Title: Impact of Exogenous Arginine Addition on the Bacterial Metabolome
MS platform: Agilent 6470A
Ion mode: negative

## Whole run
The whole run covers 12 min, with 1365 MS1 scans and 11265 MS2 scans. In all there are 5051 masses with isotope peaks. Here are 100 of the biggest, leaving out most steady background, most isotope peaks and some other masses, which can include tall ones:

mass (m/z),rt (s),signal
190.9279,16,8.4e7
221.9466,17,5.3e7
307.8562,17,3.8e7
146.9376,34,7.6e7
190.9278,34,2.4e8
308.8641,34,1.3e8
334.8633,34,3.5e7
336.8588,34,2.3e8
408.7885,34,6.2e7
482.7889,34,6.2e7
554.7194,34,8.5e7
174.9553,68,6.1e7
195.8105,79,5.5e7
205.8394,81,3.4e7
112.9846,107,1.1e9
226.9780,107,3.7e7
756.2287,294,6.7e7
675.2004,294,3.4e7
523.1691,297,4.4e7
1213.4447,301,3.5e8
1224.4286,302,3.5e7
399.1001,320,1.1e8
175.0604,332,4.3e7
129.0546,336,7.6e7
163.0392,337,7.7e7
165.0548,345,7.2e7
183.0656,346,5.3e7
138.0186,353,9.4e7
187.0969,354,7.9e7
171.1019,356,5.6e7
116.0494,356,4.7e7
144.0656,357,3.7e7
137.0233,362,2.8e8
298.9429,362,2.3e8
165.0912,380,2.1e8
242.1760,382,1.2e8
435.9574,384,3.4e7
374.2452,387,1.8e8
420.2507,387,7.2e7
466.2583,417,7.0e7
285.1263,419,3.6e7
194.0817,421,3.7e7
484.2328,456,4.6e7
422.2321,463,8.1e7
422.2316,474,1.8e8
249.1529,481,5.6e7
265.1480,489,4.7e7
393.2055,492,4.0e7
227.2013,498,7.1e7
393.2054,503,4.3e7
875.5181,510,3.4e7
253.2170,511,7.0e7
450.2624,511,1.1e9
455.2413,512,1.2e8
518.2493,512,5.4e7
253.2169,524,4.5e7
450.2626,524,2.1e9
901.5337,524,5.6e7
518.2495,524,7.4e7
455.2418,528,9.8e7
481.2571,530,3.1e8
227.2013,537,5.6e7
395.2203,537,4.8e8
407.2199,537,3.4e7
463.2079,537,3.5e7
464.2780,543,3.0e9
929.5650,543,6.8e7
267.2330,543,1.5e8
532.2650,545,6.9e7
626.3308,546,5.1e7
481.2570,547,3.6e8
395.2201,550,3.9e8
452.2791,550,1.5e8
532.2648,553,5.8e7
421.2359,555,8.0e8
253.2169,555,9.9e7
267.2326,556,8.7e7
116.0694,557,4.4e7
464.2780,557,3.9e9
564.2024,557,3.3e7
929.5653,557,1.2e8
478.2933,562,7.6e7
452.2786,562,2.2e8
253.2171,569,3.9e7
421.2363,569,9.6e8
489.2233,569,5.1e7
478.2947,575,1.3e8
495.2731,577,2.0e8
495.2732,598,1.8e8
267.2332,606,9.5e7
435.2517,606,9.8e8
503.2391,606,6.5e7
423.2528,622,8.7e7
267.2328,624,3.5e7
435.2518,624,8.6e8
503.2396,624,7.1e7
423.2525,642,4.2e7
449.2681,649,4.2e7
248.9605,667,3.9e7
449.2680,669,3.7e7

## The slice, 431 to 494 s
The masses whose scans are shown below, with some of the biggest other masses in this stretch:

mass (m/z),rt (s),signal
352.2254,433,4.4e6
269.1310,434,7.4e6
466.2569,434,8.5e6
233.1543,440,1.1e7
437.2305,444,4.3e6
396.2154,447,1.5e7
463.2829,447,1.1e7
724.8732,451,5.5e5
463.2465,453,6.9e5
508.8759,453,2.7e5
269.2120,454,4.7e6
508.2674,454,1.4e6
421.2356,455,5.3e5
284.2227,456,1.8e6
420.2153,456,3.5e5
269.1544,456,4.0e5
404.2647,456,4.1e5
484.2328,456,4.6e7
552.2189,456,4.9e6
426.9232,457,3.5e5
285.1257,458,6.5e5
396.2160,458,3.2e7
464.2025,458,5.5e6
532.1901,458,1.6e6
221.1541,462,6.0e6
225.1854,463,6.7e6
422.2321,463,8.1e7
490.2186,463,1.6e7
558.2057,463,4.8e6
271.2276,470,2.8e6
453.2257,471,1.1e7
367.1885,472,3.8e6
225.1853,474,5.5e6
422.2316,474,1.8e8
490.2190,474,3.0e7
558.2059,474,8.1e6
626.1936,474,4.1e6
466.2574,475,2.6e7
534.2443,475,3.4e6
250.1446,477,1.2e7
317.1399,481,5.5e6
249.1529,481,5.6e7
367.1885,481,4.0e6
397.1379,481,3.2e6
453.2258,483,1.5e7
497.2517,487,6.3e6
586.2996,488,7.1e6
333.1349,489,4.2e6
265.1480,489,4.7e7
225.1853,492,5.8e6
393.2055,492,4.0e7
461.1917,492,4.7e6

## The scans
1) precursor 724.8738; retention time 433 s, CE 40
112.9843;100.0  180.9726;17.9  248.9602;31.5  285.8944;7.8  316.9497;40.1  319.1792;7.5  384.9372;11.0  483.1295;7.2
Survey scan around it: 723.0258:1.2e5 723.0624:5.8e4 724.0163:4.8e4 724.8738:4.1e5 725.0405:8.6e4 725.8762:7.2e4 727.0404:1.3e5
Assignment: Likely salt cluster ion: C11H7O18F6Na8-. Estimated probability 0.87.

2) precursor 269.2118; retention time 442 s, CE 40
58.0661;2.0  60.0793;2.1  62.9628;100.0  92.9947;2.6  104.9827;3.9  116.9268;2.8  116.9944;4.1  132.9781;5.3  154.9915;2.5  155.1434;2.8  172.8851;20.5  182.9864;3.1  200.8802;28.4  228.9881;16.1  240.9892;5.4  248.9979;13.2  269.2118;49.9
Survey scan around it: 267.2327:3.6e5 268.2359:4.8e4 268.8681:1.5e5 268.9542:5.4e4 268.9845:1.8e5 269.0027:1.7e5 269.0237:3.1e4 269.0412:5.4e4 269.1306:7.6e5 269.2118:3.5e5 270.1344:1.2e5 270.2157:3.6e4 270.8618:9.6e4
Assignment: Tentative composition C16H29O3-. This spectrum alone may not be enough to confirm it. Some main peaks are unassigned, so the spectrum may be mixed. The spectrum may be mixed.

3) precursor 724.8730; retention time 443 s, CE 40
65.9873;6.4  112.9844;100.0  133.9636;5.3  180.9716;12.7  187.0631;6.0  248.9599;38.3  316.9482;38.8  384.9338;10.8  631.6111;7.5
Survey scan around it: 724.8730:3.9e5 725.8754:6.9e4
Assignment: Likely salt cluster ion: C11H7O18F6Na8-. Estimated probability 0.87.

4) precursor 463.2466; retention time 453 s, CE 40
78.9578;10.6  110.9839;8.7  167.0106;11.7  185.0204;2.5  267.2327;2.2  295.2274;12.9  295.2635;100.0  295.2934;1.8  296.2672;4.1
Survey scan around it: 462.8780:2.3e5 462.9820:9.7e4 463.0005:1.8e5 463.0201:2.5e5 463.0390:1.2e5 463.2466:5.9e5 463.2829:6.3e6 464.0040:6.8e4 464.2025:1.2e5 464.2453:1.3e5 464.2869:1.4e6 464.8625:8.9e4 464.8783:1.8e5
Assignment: Tentative formulas, best first: C22H40O8P-, score 0.78. Top candidate: [M-H]- of C22H41O8P. If C22H40O8P-: fragment formulas: 295.2635 C19H35O2-, 295.2274 C18H31O3-, 167.0106 C4H8O5P-, 110.9839 CH4O4P-, 78.9578 O3P-. The spectrum may be mixed.

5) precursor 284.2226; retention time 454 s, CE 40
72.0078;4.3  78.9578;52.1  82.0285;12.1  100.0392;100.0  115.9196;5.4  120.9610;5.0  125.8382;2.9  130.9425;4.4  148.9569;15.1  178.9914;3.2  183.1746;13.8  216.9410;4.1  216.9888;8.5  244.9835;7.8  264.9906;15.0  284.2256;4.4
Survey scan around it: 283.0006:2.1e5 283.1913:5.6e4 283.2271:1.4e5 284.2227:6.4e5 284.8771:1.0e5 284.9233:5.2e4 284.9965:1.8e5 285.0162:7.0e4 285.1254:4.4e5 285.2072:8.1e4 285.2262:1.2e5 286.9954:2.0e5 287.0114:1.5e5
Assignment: C16H30NO3-; most likely C16H31NO3 as [M-H]-. No structure assigned. Estimated probability 0.76.
Assigned peaks:
- 183.1746 C12H23O- (loss of C4H7NO2)
- 100.0392 C4H6NO2- (loss of C12H24O)
- 82.0285 C4H4NO-
- 72.0078 C2H2NO2-

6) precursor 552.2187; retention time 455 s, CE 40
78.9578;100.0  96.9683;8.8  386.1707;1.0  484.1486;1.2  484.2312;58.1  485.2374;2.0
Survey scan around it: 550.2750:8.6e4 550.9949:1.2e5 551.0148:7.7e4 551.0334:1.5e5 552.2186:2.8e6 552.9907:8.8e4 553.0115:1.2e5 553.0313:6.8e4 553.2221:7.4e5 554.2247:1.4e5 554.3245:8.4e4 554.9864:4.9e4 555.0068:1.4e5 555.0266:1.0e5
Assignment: Tentative formulas, best first: C30H35NO7P-, score 0.20.

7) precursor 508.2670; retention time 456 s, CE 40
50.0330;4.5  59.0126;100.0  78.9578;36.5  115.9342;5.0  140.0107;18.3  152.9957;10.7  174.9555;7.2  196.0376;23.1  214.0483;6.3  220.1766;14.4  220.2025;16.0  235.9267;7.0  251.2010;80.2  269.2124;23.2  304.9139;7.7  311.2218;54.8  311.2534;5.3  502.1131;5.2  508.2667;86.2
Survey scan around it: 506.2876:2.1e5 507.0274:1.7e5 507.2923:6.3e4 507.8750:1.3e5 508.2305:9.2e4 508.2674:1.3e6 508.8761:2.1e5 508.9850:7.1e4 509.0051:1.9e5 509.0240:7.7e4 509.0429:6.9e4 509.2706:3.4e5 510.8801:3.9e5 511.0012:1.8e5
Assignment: Tentative composition C23H43NO9P-. Estimated probability 0.85. Class: Glycerophospholipids.
Assigned peaks:
- 508.2667 precursor
- 311.2218 C18H31O4- (loss of C5H12NO5P)
- 269.2124 C16H29O3-
- 251.2010 C16H27O2-
- 196.0376 C5H11NO5P-
- 152.9957 C3H6O5P-
- 140.0107 C2H7NO4P-
- 78.9578 O3P-
- 59.0126 C2H3O2-

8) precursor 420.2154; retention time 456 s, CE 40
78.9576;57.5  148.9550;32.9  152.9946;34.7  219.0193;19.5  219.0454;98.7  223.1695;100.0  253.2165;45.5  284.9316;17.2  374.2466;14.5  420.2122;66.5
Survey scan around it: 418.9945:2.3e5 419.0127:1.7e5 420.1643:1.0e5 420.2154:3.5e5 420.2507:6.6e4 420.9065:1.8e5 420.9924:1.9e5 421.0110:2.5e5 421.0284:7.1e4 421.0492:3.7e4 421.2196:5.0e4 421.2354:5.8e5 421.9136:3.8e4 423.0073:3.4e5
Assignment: A weak lead: LPE 14:2, C19H36NO7P, [M-H]-. Estimated probability 0.70. The spectrum may be mixed.
Assigned peaks:
- 420.2122 precursor
- 253.2165 C16H29O2- (loss of C3H6NO5P)
- 223.1695 C14H23O2- (loss of C5H12NO5P)
- 219.0193 C11H8O3P-
- 152.9946 C3H6O5P-
- 78.9576 O3P-

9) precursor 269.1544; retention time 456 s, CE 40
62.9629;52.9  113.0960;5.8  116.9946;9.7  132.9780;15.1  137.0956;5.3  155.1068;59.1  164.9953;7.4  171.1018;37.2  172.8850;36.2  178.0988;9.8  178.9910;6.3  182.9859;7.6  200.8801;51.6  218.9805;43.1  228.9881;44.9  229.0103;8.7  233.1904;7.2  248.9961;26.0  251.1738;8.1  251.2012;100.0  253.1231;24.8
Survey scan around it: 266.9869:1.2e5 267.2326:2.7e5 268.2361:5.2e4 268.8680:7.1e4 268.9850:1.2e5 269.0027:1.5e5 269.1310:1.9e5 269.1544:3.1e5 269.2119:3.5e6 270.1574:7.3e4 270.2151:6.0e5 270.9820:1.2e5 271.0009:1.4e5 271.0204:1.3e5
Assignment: C18H21O2-; most likely C18H22O2 as [M-H]-. No structure assigned. The spectrum may be mixed.

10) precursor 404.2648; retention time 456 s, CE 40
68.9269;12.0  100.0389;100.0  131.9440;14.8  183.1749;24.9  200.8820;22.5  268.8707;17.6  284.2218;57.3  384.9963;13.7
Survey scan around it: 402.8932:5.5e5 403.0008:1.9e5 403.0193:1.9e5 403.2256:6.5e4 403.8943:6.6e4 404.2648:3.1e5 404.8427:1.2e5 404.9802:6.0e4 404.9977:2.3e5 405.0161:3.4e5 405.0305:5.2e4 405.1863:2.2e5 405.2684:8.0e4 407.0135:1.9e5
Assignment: Tentative formulas, best first: C20H38NO7-, score 0.57. Top candidate: [M-H]- of C20H39NO7. If C20H38NO7-: assigned product ions: 284.2218 C16H30NO3-, 183.1749 C12H23O-, 100.0389 C4H6NO2-. The spectrum may be mixed.

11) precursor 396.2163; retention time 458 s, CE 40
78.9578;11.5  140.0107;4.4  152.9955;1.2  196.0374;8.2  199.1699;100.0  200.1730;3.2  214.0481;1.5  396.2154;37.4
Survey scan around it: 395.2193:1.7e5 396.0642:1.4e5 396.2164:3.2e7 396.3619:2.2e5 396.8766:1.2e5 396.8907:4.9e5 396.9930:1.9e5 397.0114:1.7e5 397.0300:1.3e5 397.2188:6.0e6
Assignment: [M-H]- of LPE 12:0, C17H36NO7P (rule-based lipid annotation).
Assigned peaks:
- 396.2154 precursor
- 199.1699 C12H23O2- (loss of C5H12NO5P)
- 196.0374 C5H11NO5P-
- 140.0107 C2H7NO4P-
- 78.9578 O3P-

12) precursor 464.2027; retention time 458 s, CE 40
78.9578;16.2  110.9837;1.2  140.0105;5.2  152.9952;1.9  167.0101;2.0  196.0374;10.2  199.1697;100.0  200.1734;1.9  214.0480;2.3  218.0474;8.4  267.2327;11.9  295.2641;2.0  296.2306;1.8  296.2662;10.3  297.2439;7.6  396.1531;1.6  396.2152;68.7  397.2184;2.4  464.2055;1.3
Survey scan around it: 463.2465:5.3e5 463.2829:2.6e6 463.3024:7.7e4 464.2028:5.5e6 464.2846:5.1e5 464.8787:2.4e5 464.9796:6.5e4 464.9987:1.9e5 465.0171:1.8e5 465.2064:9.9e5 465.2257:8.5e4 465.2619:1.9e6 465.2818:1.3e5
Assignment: Comes out with scan 11, and together they fit one molecule, C17H36NO7P, as [M-H]- there and [M-H+HCOONa]- here. A weak lead: LPE 12:0, C17H36NO7P, [M-H+HCOONa]-. This ion alone may not settle the call. Estimated probability 0.52.
Assigned peaks:
- 464.2055 precursor
- 396.2152 C17H35NO7P- (loss of CHNaO2)
- 267.2327 C17H31O2- (loss of CH5NNaO7P)
- 199.1697 C12H23O2-
- 78.9578 O3P-

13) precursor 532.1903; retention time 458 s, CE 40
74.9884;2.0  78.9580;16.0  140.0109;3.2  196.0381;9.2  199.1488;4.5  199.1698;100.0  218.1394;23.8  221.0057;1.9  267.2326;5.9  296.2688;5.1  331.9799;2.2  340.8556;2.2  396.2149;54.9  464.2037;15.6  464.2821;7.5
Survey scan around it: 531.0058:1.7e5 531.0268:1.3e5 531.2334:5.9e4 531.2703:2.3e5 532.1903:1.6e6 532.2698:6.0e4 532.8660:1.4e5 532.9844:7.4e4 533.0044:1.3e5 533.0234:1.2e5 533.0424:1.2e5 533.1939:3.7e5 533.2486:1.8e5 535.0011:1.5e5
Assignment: Tentative formulas, best first: C23H35NO11P-, score 0.15.

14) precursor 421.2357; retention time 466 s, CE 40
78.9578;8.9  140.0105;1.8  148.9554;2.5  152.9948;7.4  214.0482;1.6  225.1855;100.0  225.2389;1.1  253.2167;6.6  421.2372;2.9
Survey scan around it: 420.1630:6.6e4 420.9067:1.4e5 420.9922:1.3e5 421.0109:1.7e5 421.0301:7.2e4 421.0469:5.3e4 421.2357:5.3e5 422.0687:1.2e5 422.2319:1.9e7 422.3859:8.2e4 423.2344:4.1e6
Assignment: A weak lead: LPA 17:1, C20H39O7P, [M-H]-. Estimated probability 0.62. The spectrum may be mixed.
Assigned peaks:
- 421.2372 precursor
- 253.2167 C16H29O2- (loss of C4H9O5P)
- 225.1855 C14H25O2- (loss of C6H13O5P)
- 152.9948 C3H6O5P-
- 78.9578 O3P-

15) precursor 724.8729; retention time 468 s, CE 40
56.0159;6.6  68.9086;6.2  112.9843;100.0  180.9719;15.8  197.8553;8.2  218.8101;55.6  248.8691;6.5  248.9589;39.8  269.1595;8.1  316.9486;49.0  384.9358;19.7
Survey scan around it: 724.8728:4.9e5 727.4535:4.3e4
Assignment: Likely salt cluster ion: C11H7O18F6Na8-. Estimated probability 0.54.

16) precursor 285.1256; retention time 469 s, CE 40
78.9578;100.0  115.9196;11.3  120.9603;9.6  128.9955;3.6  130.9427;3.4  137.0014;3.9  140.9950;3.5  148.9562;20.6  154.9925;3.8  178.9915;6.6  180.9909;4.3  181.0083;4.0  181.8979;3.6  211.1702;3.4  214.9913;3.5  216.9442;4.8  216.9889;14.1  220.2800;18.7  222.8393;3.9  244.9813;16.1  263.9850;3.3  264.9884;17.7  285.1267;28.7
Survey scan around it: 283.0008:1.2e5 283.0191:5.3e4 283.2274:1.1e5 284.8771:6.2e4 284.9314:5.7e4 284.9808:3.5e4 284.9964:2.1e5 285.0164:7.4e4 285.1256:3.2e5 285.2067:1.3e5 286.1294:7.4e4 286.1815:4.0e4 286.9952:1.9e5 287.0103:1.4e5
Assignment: C14H22O4P-; most likely C14H23O4P as [M-H]-. No structure assigned. Estimated probability 0.71. Class: Organic phosphoric acids and derivatives. This scan alone may not settle the call. The spectrum may be mixed.
Assigned peaks:
- 285.1267 precursor
- 78.9578 O3P-
Structure candidates for C14H23O4P [M-H]-, most likely first:
- (4-octylphenyl) dihydrogen phosphate, CCCCCCCCc1ccc(OP(=O)(O)O)cc1, p=7%
- (2,4-ditert-butylphenyl) dihydrogen phosphate, CC(C)(C)c1ccc(OP(=O)(O)O)c(C(C)(C)C)c1, p=5%
- other, p=88%

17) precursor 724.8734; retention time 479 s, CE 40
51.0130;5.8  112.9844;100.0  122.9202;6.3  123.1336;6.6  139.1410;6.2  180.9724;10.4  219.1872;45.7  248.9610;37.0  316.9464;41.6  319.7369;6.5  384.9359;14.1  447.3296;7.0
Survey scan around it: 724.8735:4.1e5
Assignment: Likely salt cluster ion: C11H7O18F6Na8-. Estimated probability 0.54.

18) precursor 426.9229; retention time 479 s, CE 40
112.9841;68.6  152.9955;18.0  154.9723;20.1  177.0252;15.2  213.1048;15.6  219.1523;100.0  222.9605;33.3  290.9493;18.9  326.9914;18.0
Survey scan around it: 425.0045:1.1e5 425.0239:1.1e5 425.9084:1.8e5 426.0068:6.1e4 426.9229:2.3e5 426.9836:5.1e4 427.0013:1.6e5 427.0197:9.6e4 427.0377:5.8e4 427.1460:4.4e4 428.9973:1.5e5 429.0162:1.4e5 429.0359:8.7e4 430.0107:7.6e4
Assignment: Reads as inorganic or metal-containing ion. This scan alone may not settle the call. Estimated probability 0.78. The spectrum may be mixed.

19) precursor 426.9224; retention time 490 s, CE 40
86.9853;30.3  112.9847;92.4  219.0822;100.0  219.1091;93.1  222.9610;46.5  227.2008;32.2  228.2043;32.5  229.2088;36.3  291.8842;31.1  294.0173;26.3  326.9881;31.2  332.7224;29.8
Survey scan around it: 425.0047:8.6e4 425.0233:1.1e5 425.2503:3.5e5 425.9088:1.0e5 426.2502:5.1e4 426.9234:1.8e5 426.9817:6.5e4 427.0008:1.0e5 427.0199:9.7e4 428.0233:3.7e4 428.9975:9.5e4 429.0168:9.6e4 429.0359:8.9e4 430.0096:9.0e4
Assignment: Reads as inorganic or metal-containing ion. This scan alone may not settle the call. Estimated probability 0.78. The spectrum may be mixed.

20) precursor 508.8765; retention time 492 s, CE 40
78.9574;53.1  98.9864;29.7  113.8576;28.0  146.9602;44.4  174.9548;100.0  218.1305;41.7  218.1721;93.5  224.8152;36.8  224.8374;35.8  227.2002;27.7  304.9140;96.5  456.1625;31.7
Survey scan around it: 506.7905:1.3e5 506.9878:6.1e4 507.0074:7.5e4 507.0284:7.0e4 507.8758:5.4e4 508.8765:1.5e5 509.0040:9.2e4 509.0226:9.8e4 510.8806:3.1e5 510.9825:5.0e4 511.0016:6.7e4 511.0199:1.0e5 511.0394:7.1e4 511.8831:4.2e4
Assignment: Reads as inorganic or metal-containing ion. Estimated probability 0.65. The spectrum may be mixed.

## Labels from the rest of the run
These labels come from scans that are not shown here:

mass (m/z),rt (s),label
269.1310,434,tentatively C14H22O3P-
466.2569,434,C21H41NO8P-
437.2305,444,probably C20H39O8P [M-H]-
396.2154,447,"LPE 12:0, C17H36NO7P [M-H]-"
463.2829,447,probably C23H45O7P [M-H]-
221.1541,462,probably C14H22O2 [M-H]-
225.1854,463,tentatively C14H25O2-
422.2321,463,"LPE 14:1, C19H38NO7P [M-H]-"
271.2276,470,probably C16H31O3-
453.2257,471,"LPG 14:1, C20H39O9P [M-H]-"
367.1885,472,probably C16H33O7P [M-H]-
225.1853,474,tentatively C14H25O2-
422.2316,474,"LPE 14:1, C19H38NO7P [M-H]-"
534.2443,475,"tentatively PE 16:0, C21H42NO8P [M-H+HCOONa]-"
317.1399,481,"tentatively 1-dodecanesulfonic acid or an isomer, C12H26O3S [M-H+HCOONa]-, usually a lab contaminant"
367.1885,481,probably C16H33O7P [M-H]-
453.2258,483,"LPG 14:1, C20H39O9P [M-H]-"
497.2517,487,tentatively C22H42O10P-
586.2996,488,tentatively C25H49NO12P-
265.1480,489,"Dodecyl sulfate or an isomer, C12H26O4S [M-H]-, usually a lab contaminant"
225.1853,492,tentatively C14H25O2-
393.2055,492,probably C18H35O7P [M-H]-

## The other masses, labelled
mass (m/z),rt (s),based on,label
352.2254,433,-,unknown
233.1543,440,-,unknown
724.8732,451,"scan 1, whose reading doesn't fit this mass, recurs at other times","unknown (perhaps background, or a peak's tail)"
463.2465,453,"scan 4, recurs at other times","unknown (perhaps background, or a peak's tail)"
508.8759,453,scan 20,probably an inorganic or metal-containing ion
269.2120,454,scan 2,tentatively C16H29O3- (the spectrum may be mixed)
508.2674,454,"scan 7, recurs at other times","tentatively C23H43NO9P- (perhaps background, or a peak's tail)"
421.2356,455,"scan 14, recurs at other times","tentatively LPA 17:1, C20H39O7P [M-H]- (the spectrum may be mixed) (perhaps background, or a peak's tail)"
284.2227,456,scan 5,probably C16H31NO3 [M-H]-
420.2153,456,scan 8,"tentatively LPE 14:2, C19H36NO7P [M-H]- (the spectrum may be mixed)"
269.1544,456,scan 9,probably C18H22O2 [M-H]- (the spectrum may be mixed)
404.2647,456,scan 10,unknown
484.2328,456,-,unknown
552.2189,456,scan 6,unknown
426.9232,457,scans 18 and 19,probably an inorganic or metal-containing ion
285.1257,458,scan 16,probably C14H23O4P [M-H]- (the spectrum may be mixed)
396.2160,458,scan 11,"LPE 12:0, C17H36NO7P [M-H]-"
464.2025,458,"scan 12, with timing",probably [M-H+HCOONa]- of the molecule that gives 396.2160 (LPE 12:0)
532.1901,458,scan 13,unknown
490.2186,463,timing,probably [M-H+HCOONa]- of the molecule that gives 422.2321 (LPE 14:1)
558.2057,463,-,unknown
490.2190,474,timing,probably [M-H+HCOONa]- of the molecule that gives 422.2316 (LPE 14:1)
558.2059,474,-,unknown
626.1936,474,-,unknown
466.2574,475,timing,probably [M-H]- of the molecule that gives 534.2443 (tentatively PE 16:0)
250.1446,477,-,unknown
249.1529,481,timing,"probably [M-H]- of the molecule that gives 317.1399 (tentatively 1-dodecanesulfonic acid or an isomer), usually a lab contaminant"
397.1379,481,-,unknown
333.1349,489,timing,"probably [M-H+HCOONa]- of the molecule that gives 265.1480 (Dodecyl sulfate or an isomer), usually a lab contaminant"
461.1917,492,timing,probably [M-H+HCOONa]- of the molecule that gives 393.2055 (C18H35O7P)

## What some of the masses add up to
- At 458 s, 2 masses probably come from one molecule, LPE 12:0 (C17H36NO7P): 396.2160 [M-H]- and 464.2025 [M-H+HCOONa]-.
- At 463 s, 2 masses probably come from one molecule, LPE 14:1 (C19H38NO7P): 422.2321 [M-H]- and 490.2186 [M-H+HCOONa]-.
- At 474 s, 2 masses probably come from one molecule, LPE 14:1 (C19H38NO7P): 422.2316 [M-H]- and 490.2190 [M-H+HCOONa]-.
- At 475 s, 2 masses probably come from one molecule, tentatively PE 16:0 (C21H42NO8P): 534.2443 [M-H+HCOONa]- and 466.2574 [M-H]-.
- At 481 s, 2 masses probably come from one molecule, tentatively 1-dodecanesulfonic acid or an isomer (C12H26O3S), usually a lab contaminant: 317.1399 [M-H+HCOONa]- and 249.1529 [M-H]-.
- At 489 s, 2 masses probably come from one molecule, Dodecyl sulfate or an isomer (C12H26O4S), usually a lab contaminant: 265.1480 [M-H]- and 333.1349 [M-H+HCOONa]-.
- At 492 s, 2 masses probably come from one molecule, C18H35O7P: 393.2055 [M-H]- and 461.1917 [M-H+HCOONa]-.